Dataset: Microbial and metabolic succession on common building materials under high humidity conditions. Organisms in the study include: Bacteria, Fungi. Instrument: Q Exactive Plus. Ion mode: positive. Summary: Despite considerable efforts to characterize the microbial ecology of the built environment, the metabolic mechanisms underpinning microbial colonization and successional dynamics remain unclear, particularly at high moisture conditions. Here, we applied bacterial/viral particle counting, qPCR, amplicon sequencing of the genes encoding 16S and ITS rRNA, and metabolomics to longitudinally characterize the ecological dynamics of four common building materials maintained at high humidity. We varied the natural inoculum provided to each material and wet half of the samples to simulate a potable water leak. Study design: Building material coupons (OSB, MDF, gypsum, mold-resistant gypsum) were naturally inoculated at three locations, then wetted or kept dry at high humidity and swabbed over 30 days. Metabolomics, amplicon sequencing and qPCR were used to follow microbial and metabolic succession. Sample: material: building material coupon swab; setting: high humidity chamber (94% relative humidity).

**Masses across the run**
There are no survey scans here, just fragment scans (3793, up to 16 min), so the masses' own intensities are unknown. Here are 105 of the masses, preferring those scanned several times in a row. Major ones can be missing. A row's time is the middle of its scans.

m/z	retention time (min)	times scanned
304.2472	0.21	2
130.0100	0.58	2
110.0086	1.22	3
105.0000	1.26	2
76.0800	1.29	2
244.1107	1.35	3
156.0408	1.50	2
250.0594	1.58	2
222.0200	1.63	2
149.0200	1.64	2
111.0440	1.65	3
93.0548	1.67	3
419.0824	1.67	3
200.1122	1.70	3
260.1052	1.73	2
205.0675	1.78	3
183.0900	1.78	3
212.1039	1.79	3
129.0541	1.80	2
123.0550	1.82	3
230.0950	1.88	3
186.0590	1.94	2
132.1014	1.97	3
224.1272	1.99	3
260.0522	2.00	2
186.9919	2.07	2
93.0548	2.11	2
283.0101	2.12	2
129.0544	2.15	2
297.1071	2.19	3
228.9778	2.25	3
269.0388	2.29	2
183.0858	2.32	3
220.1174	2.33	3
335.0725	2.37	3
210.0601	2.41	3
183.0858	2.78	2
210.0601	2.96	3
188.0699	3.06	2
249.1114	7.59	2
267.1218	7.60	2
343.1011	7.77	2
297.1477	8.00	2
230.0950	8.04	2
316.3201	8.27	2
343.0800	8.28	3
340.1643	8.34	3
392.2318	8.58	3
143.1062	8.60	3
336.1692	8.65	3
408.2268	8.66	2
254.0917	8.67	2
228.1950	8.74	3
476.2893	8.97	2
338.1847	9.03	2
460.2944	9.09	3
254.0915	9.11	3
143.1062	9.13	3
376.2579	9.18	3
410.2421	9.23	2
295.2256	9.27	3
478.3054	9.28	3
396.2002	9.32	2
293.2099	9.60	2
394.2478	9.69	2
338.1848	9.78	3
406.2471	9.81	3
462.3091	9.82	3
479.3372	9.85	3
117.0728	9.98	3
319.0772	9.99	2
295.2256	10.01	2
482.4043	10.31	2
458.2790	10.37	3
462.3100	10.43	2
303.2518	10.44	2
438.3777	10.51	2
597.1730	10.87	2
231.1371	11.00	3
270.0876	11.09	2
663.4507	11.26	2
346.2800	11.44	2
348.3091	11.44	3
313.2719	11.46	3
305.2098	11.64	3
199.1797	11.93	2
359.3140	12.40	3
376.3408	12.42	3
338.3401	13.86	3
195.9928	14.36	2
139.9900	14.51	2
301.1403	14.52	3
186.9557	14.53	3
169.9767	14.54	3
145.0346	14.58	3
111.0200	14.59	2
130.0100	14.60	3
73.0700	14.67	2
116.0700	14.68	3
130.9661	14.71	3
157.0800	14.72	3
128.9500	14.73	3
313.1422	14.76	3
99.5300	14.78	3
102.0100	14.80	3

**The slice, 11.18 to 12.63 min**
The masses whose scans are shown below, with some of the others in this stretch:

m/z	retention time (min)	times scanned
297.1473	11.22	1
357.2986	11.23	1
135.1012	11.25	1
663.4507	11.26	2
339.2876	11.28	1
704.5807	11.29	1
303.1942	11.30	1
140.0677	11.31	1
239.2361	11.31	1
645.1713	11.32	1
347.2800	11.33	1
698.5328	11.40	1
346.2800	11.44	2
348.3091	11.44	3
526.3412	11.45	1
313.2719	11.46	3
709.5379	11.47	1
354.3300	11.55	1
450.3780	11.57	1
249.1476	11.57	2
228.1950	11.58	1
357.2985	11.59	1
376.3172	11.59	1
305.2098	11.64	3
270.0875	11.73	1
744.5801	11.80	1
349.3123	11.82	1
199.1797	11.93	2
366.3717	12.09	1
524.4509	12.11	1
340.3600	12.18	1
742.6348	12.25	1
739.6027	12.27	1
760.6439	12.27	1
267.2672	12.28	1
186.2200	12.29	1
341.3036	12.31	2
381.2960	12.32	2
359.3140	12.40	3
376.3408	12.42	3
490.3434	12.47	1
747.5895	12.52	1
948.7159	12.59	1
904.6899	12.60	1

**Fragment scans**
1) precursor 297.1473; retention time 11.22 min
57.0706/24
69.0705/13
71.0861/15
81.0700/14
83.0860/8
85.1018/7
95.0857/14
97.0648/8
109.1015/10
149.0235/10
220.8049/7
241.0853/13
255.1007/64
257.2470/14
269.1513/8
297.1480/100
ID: Ion formula C19H21O3+; adduct and structure open. (p = 1.00).
Peaks:
297.1480: C19H21O3+ (precursor)
255.1007: C16H15O3+
241.0853: C15H13O3+
149.0235: C8H5O3+
109.1015: C8H13+
97.0648: C6H9O+
95.0857: C7H11+
85.1018: C6H13+
83.0860: C6H11+
81.0700: C6H9+
71.0861: C5H11+
69.0705: C5H9+
57.0706: C4H9+

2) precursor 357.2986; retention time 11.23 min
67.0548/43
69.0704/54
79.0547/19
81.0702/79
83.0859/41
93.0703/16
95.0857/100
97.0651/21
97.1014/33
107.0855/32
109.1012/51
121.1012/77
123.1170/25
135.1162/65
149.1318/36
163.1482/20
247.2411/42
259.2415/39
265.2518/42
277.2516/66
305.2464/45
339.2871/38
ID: Lipid MG 18:1 (C21H40O4, [M+H]+); chains and positions are not fixed. (p = 0.94).
Peaks:
305.2464: C20H33O2+
277.2516: C19H33O+
265.2518: C18H33O+
259.2415: C19H31+
247.2411: C18H31+
163.1482: C12H19+
149.1318: C11H17+
135.1162: C10H15+
123.1170: C9H15+
121.1012: C9H13+
109.1012: C8H13+
107.0855: C8H11+
97.1014: C7H13+
97.0651: C6H9O+
95.0857: C7H11+
93.0703: C7H9+
83.0859: C6H11+
81.0702: C6H9+
79.0547: C6H7+
69.0704: C5H9+
67.0548: C5H7+

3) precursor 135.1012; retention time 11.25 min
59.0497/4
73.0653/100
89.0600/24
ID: Ion formula C6H15O3+; adduct and structure open. (p = 1.00).
Peaks:
89.0600: C4H9O2+
73.0653: C4H9O+
59.0497: C3H7O+

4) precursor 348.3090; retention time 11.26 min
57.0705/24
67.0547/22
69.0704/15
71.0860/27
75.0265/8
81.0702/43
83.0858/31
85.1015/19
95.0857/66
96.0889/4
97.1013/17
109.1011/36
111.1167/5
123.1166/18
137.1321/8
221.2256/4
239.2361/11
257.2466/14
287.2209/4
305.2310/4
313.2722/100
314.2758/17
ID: [M+NH4]+ of C19H38O4. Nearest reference: MG 16:0; the fit is partial.
Peaks:
313.2722: C19H37O3+
257.2466: C16H33O2+
239.2361: C16H31O+
137.1321: C10H17+
123.1166: C9H15+
111.1167: C8H15+
109.1011: C8H13+
97.1013: C7H13+
95.0857: C7H11+
85.1015: C6H13+
83.0858: C6H11+
81.0702: C6H9+
71.0860: C5H11+

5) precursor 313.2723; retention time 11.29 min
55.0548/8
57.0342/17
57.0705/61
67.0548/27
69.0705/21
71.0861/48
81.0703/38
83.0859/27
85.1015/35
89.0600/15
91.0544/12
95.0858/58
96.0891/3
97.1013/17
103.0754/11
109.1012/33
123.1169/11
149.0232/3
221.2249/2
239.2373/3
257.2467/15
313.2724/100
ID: Comes out with scan 4, and the two masses fit one molecule, C19H38O4, as [M+NH4]+ there and [M+H-H2O]+ here. The ion is then C19H37O3+.
Peaks:
313.2724: C19H37O3+ (precursor)
257.2467: C16H33O2+
239.2373: C16H31O+
123.1169: C9H15+
109.1012: C8H13+
103.0754: C5H11O2+
97.1013: C7H13+
95.0858: C7H11+
91.0544: C7H7+
85.1015: C6H13+
83.0859: C6H11+
81.0703: C6H9+
71.0861: C5H11+
69.0705: C5H9+
67.0548: C5H7+
57.0705: C4H9+
57.0342: C3H5O+
55.0548: C4H7+

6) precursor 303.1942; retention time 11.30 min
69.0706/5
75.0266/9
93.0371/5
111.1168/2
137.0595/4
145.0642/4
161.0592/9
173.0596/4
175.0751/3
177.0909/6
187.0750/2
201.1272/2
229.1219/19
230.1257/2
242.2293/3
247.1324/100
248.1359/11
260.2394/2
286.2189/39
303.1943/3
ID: Ion C19H27O3+, likely [M+H]+ of C19H26O3; structure open. (p = 0.93).
Peaks:
303.1943: C19H27O3+ (precursor)
247.1324: C15H19O3+
229.1219: C15H17O2+
177.0909: C11H13O2+
173.0596: C11H9O2+
161.0592: C10H9O2+
137.0595: C8H9O2+
69.0706: C5H9+

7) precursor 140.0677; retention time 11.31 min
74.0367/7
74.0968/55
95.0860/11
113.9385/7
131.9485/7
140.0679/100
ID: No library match. No confident formula. Small ions: 95.0860 C7H11+.

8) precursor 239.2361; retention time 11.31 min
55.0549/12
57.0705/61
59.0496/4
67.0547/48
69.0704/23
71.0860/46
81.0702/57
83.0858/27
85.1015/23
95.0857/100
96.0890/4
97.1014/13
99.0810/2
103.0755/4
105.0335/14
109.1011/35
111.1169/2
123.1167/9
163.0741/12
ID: Ion formula C16H31O+; adduct and structure open. (p = 1.00).
Peaks:
123.1167: C9H15+
109.1011: C8H13+
97.1014: C7H13+
95.0857: C7H11+
85.1015: C6H13+
83.0858: C6H11+
81.0702: C6H9+
71.0860: C5H11+
69.0704: C5H9+
67.0547: C5H7+
57.0705: C4H9+
55.0549: C4H7+

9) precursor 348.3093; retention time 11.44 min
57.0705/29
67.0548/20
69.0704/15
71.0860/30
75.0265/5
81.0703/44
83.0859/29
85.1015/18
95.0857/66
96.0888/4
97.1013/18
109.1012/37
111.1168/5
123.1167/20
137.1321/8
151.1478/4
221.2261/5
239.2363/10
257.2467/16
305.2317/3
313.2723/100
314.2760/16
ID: Level 3: C19H38O4 | [M+NH4]+ | MG 16:0 or isomer.
Peaks:
313.2723: C19H37O3+
257.2467: C16H33O2+
239.2363: C16H31O+
151.1478: C11H19+
137.1321: C10H17+
123.1167: C9H15+
111.1168: C8H15+
109.1012: C8H13+
97.1013: C7H13+
95.0857: C7H11+
85.1015: C6H13+
83.0859: C6H11+
81.0703: C6H9+
71.0860: C5H11+

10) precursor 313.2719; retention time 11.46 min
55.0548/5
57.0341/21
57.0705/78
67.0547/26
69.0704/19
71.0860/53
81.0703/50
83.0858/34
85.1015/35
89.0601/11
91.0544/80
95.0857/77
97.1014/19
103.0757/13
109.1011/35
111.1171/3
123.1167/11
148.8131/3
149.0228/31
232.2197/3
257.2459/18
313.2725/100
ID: This mass peaks at the same time as that of scan 4, and the two masses fit one molecule, C19H38O4, as [M+NH4]+ there and [M+H-H2O]+ here. So this ion is probably C19H37O3+.
Peaks:
313.2725: C19H37O3+ (precursor)
257.2459: C16H33O2+
123.1167: C9H15+
109.1011: C8H13+
103.0757: C5H11O2+
97.1014: C7H13+
95.0857: C7H11+
91.0544: C7H7+
85.1015: C6H13+
83.0858: C6H11+
81.0703: C6H9+
71.0860: C5H11+
69.0704: C5H9+
67.0547: C5H7+
57.0705: C4H9+
57.0341: C3H5O+
55.0548: C4H7+

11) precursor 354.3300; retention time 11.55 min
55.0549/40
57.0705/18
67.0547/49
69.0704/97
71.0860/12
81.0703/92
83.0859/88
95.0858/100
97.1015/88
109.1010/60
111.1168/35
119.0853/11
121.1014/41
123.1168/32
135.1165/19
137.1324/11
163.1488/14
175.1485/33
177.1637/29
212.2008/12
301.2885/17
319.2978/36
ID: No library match. No confident formula. Small ions: 137.1324 C10H17+, 135.1165 C10H15+, 123.1168 C9H15+, 121.1014 C9H13+, 119.0853 C9H11+, 111.1168 C8H15+, 109.1010 C8H13+, 97.1015 C7H13+, 95.0858 C7H11+, 83.0859 C6H11+, 81.0703 C6H9+, 71.0860 C5H11+, 69.0704 C5H9+, 67.0547 C5H7+, 57.0705 C4H9+, 55.0549 C4H7+.

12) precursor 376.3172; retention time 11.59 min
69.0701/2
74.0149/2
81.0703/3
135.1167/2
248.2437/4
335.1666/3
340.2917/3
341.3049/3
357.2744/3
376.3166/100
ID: Best ion formula, uncertain: C22H43NNaO2+. Another ion of the same compound would help confirm this.

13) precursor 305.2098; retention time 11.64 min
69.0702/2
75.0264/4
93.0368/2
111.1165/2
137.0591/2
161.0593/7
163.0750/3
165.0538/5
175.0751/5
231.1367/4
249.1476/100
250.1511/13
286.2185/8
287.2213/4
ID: C19H28O3, [M+H]+: Flavoglaucin or an isomer (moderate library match). CCCCCCCc1c(O)cc(CC=C(C)C)c(O)c1C=O Ambiguous: CCCC=CCCc1c(O)cc(CCC(C)C)c(O)c1C=O fits too.
Peaks:
249.1476: C15H21O3+
231.1367: C15H19O2+
175.0751: C11H11O2+
165.0538: C9H9O3+
163.0750: C10H11O2+
161.0593: C10H9O2+
137.0591: C8H9O2+

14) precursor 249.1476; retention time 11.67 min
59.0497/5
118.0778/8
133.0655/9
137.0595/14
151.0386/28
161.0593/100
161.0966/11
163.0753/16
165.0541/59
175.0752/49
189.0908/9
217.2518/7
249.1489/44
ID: Ion formula C15H21O3+; adduct and structure open. (p = 1.00).
Peaks:
249.1489: C15H21O3+ (precursor)
189.0908: C12H13O2+
175.0752: C11H11O2+
165.0541: C9H9O3+
163.0753: C10H11O2+
161.0966: C11H13O+
161.0593: C10H9O2+
151.0386: C8H7O3+
137.0595: C8H9O2+
133.0655: C9H9O+
59.0497: C3H7O+

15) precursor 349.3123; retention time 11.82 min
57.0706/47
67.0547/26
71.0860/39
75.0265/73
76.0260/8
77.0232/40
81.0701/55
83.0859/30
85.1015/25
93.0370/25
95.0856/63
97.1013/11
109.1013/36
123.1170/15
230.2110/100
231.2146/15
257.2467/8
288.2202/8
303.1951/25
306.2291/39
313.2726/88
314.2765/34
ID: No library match. No confident formula. Small ions: 123.1170 C9H15+, 109.1013 C8H13+, 97.1013 C7H13+, 95.0856 C7H11+, 85.1015 C6H13+, 83.0859 C6H11+, 81.0701 C6H9+, 77.0232 C2H5O3+, 71.0860 C5H11+, 67.0547 C5H7+, 57.0706 C4H9+.

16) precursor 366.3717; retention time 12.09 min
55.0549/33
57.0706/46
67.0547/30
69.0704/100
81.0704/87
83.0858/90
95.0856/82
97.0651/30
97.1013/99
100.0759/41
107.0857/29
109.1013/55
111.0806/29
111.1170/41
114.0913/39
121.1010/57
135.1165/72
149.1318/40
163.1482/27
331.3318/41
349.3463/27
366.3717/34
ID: Ion C24H48NO+, likely [M+H]+ of C24H47NO; structure open. (p = 0.92). Class: Fatty Acyls.
Peaks:
366.3717: C24H48NO+ (precursor)
349.3463: C24H45O+
163.1482: C12H19+
149.1318: C11H17+
135.1165: C10H15+
121.1010: C9H13+
114.0913: C6H12NO+
111.1170: C8H15+
111.0806: C7H11O+
109.1013: C8H13+
107.0857: C8H11+
100.0759: C5H10NO+
97.1013: C7H13+
97.0651: C6H9O+
95.0856: C7H11+
83.0858: C6H11+
81.0704: C6H9+
69.0704: C5H9+
67.0547: C5H7+
57.0706: C4H9+
55.0549: C4H7+

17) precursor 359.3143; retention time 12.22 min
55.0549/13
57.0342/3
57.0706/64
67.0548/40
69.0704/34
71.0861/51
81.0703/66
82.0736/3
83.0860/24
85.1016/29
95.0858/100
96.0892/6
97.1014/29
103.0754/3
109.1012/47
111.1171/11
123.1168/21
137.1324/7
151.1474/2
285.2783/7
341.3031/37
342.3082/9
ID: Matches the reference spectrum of MG 18:0: C21H42O4, ion [M+H]+. Branching and the place of the chain on the backbone are not determined.
Peaks:
341.3031: C21H41O3+
285.2783: C18H37O2+
151.1474: C11H19+
137.1324: C10H17+
123.1168: C9H15+
111.1171: C8H15+
109.1012: C8H13+
103.0754: C5H11O2+
97.1014: C7H13+
95.0858: C7H11+
85.1016: C6H13+
83.0860: C6H11+
81.0703: C6H9+
71.0861: C5H11+
69.0704: C5H9+
67.0548: C5H7+
57.0706: C4H9+
57.0342: C3H5O+
55.0549: C4H7+

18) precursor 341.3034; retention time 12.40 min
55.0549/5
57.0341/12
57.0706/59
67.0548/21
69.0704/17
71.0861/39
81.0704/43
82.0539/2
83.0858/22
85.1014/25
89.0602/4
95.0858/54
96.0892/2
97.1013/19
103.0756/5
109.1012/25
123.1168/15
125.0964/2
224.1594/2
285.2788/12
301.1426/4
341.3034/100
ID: Ion formula C21H41O3+; adduct and structure open. (p = 1.00).
Peaks:
341.3034: C21H41O3+ (precursor)
285.2788: C18H37O2+
123.1168: C9H15+
109.1012: C8H13+
103.0756: C5H11O2+
97.1013: C7H13+
95.0858: C7H11+
85.1014: C6H13+
83.0858: C6H11+
81.0704: C6H9+
71.0861: C5H11+
69.0704: C5H9+
67.0548: C5H7+
57.0706: C4H9+
57.0341: C3H5O+
55.0549: C4H7+

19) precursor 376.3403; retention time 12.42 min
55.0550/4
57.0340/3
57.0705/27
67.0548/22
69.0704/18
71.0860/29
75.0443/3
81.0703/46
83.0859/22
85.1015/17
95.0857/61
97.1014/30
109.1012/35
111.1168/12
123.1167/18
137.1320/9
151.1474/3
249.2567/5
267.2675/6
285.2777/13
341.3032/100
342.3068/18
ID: Elutes with scan 17, and the two masses fit one molecule, C21H42O4, as [M+H]+ there and [M+NH4]+ here. Lipid MG 18:0 (C21H42O4, [M+NH4]+), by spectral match.
Peaks:
341.3032: C21H41O3+
285.2777: C18H37O2+
267.2675: C18H35O+
249.2567: C18H33+
151.1474: C11H19+
137.1320: C10H17+
123.1167: C9H15+
111.1168: C8H15+
109.1012: C8H13+
97.1014: C7H13+
95.0857: C7H11+
85.1015: C6H13+
83.0859: C6H11+
81.0703: C6H9+
75.0443: C3H7O2+
71.0860: C5H11+

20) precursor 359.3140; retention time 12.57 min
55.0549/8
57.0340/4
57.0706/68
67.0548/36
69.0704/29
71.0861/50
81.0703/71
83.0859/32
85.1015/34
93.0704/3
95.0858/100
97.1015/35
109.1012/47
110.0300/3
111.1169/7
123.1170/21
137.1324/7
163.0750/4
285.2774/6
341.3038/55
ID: C21H42O4, seen as [M+H]+: MG 18:0. The spectrum gives chain length, not branching or attachment site.
Peaks:
341.3038: C21H41O3+
137.1324: C10H17+
123.1170: C9H15+
111.1169: C8H15+
109.1012: C8H13+
97.1015: C7H13+
95.0858: C7H11+
93.0704: C7H9+
85.1015: C6H13+
83.0859: C6H11+
81.0703: C6H9+
71.0861: C5H11+
69.0704: C5H9+
67.0548: C5H7+
57.0706: C4H9+
57.0340: C3H5O+
55.0549: C4H7+

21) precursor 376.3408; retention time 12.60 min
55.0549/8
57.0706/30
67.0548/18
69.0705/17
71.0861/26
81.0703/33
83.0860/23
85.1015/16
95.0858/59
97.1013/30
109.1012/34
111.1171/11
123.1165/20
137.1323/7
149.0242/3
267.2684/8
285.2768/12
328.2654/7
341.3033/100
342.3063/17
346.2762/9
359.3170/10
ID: This mass peaks at the same time as that of scan 17, and the two masses fit one molecule, C21H42O4, as [M+H]+ there and [M+NH4]+ here. [M+NH4]+ of C21H42O4. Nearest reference: MG 18:0; the fit is partial.
Peaks:
341.3033: C21H41O3+
267.2684: C18H35O+
137.1323: C10H17+
123.1165: C9H15+
111.1171: C8H15+
109.1012: C8H13+
97.1013: C7H13+
95.0858: C7H11+
85.1015: C6H13+
83.0860: C6H11+
81.0703: C6H9+
71.0861: C5H11+

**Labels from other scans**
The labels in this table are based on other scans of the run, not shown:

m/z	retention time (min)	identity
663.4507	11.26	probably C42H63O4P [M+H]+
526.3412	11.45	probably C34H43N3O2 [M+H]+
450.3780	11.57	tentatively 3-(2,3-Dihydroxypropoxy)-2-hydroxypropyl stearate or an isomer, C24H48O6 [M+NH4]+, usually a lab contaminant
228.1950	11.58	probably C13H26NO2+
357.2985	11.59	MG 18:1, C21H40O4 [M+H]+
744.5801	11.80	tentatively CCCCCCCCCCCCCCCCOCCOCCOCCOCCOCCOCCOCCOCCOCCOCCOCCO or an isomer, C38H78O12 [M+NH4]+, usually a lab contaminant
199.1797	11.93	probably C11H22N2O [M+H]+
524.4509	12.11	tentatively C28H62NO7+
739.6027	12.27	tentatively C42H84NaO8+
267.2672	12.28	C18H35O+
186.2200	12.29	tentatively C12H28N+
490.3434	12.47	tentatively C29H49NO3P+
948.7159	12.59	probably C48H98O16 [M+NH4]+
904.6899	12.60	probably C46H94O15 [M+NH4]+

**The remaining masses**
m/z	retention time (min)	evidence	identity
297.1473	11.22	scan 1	C19H21O3+
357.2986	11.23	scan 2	MG 18:1, C21H40O4 [M+H]+
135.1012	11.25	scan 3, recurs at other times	C6H15O3+ (perhaps background, or a peak's tail)
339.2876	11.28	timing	probably [M+H-H2O]+ of the molecule that gives 357.2986 (MG 18:1)
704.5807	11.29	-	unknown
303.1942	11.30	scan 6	probably C19H26O3 [M+H]+
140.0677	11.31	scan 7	unknown
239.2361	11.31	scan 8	C16H31O+
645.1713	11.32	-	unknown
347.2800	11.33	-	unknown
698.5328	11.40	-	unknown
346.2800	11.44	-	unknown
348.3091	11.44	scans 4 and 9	tentatively MG 16:0 or an isomer, C19H38O4 [M+NH4]+
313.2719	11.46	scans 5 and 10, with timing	probably [M+H-H2O]+ of the molecule that gives 348.3091 (tentatively MG 16:0 or an isomer)
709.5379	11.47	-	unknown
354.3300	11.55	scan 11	unknown
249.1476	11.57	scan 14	C15H21O3+
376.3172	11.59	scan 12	tentatively C22H43NNaO2+
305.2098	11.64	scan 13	tentatively Flavoglaucin or an isomer, C19H28O3 [M+H]+
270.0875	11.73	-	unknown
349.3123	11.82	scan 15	unknown
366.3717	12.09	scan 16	probably C24H47NO [M+H]+
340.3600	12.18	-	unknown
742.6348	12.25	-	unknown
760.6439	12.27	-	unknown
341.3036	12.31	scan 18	C21H41O3+
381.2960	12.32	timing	probably [M+Na]+ of the molecule that gives 359.3140 (putatively MG 18:0)
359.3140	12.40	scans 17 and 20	putatively MG 18:0, C21H42O4 [M+H]+
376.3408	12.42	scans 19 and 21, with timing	probably [M+NH4]+ of the molecule that gives 359.3140 (putatively MG 18:0)
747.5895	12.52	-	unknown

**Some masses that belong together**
- At 11.23 min, 2 masses probably come from one molecule, MG 18:1 (C21H40O4): 357.2986 [M+H]+ and 339.2876 [M+H-H2O]+.
- At 11.44 min, 2 masses probably come from one molecule, tentatively MG 16:0 or an isomer (C19H38O4): 348.3091 [M+NH4]+ and 313.2719 [M+H-H2O]+.
- At 12.40 min, 3 masses probably come from one molecule, putatively MG 18:0 (C21H42O4): 359.3140 [M+H]+, 381.2960 [M+Na]+ and 376.3408 [M+NH4]+.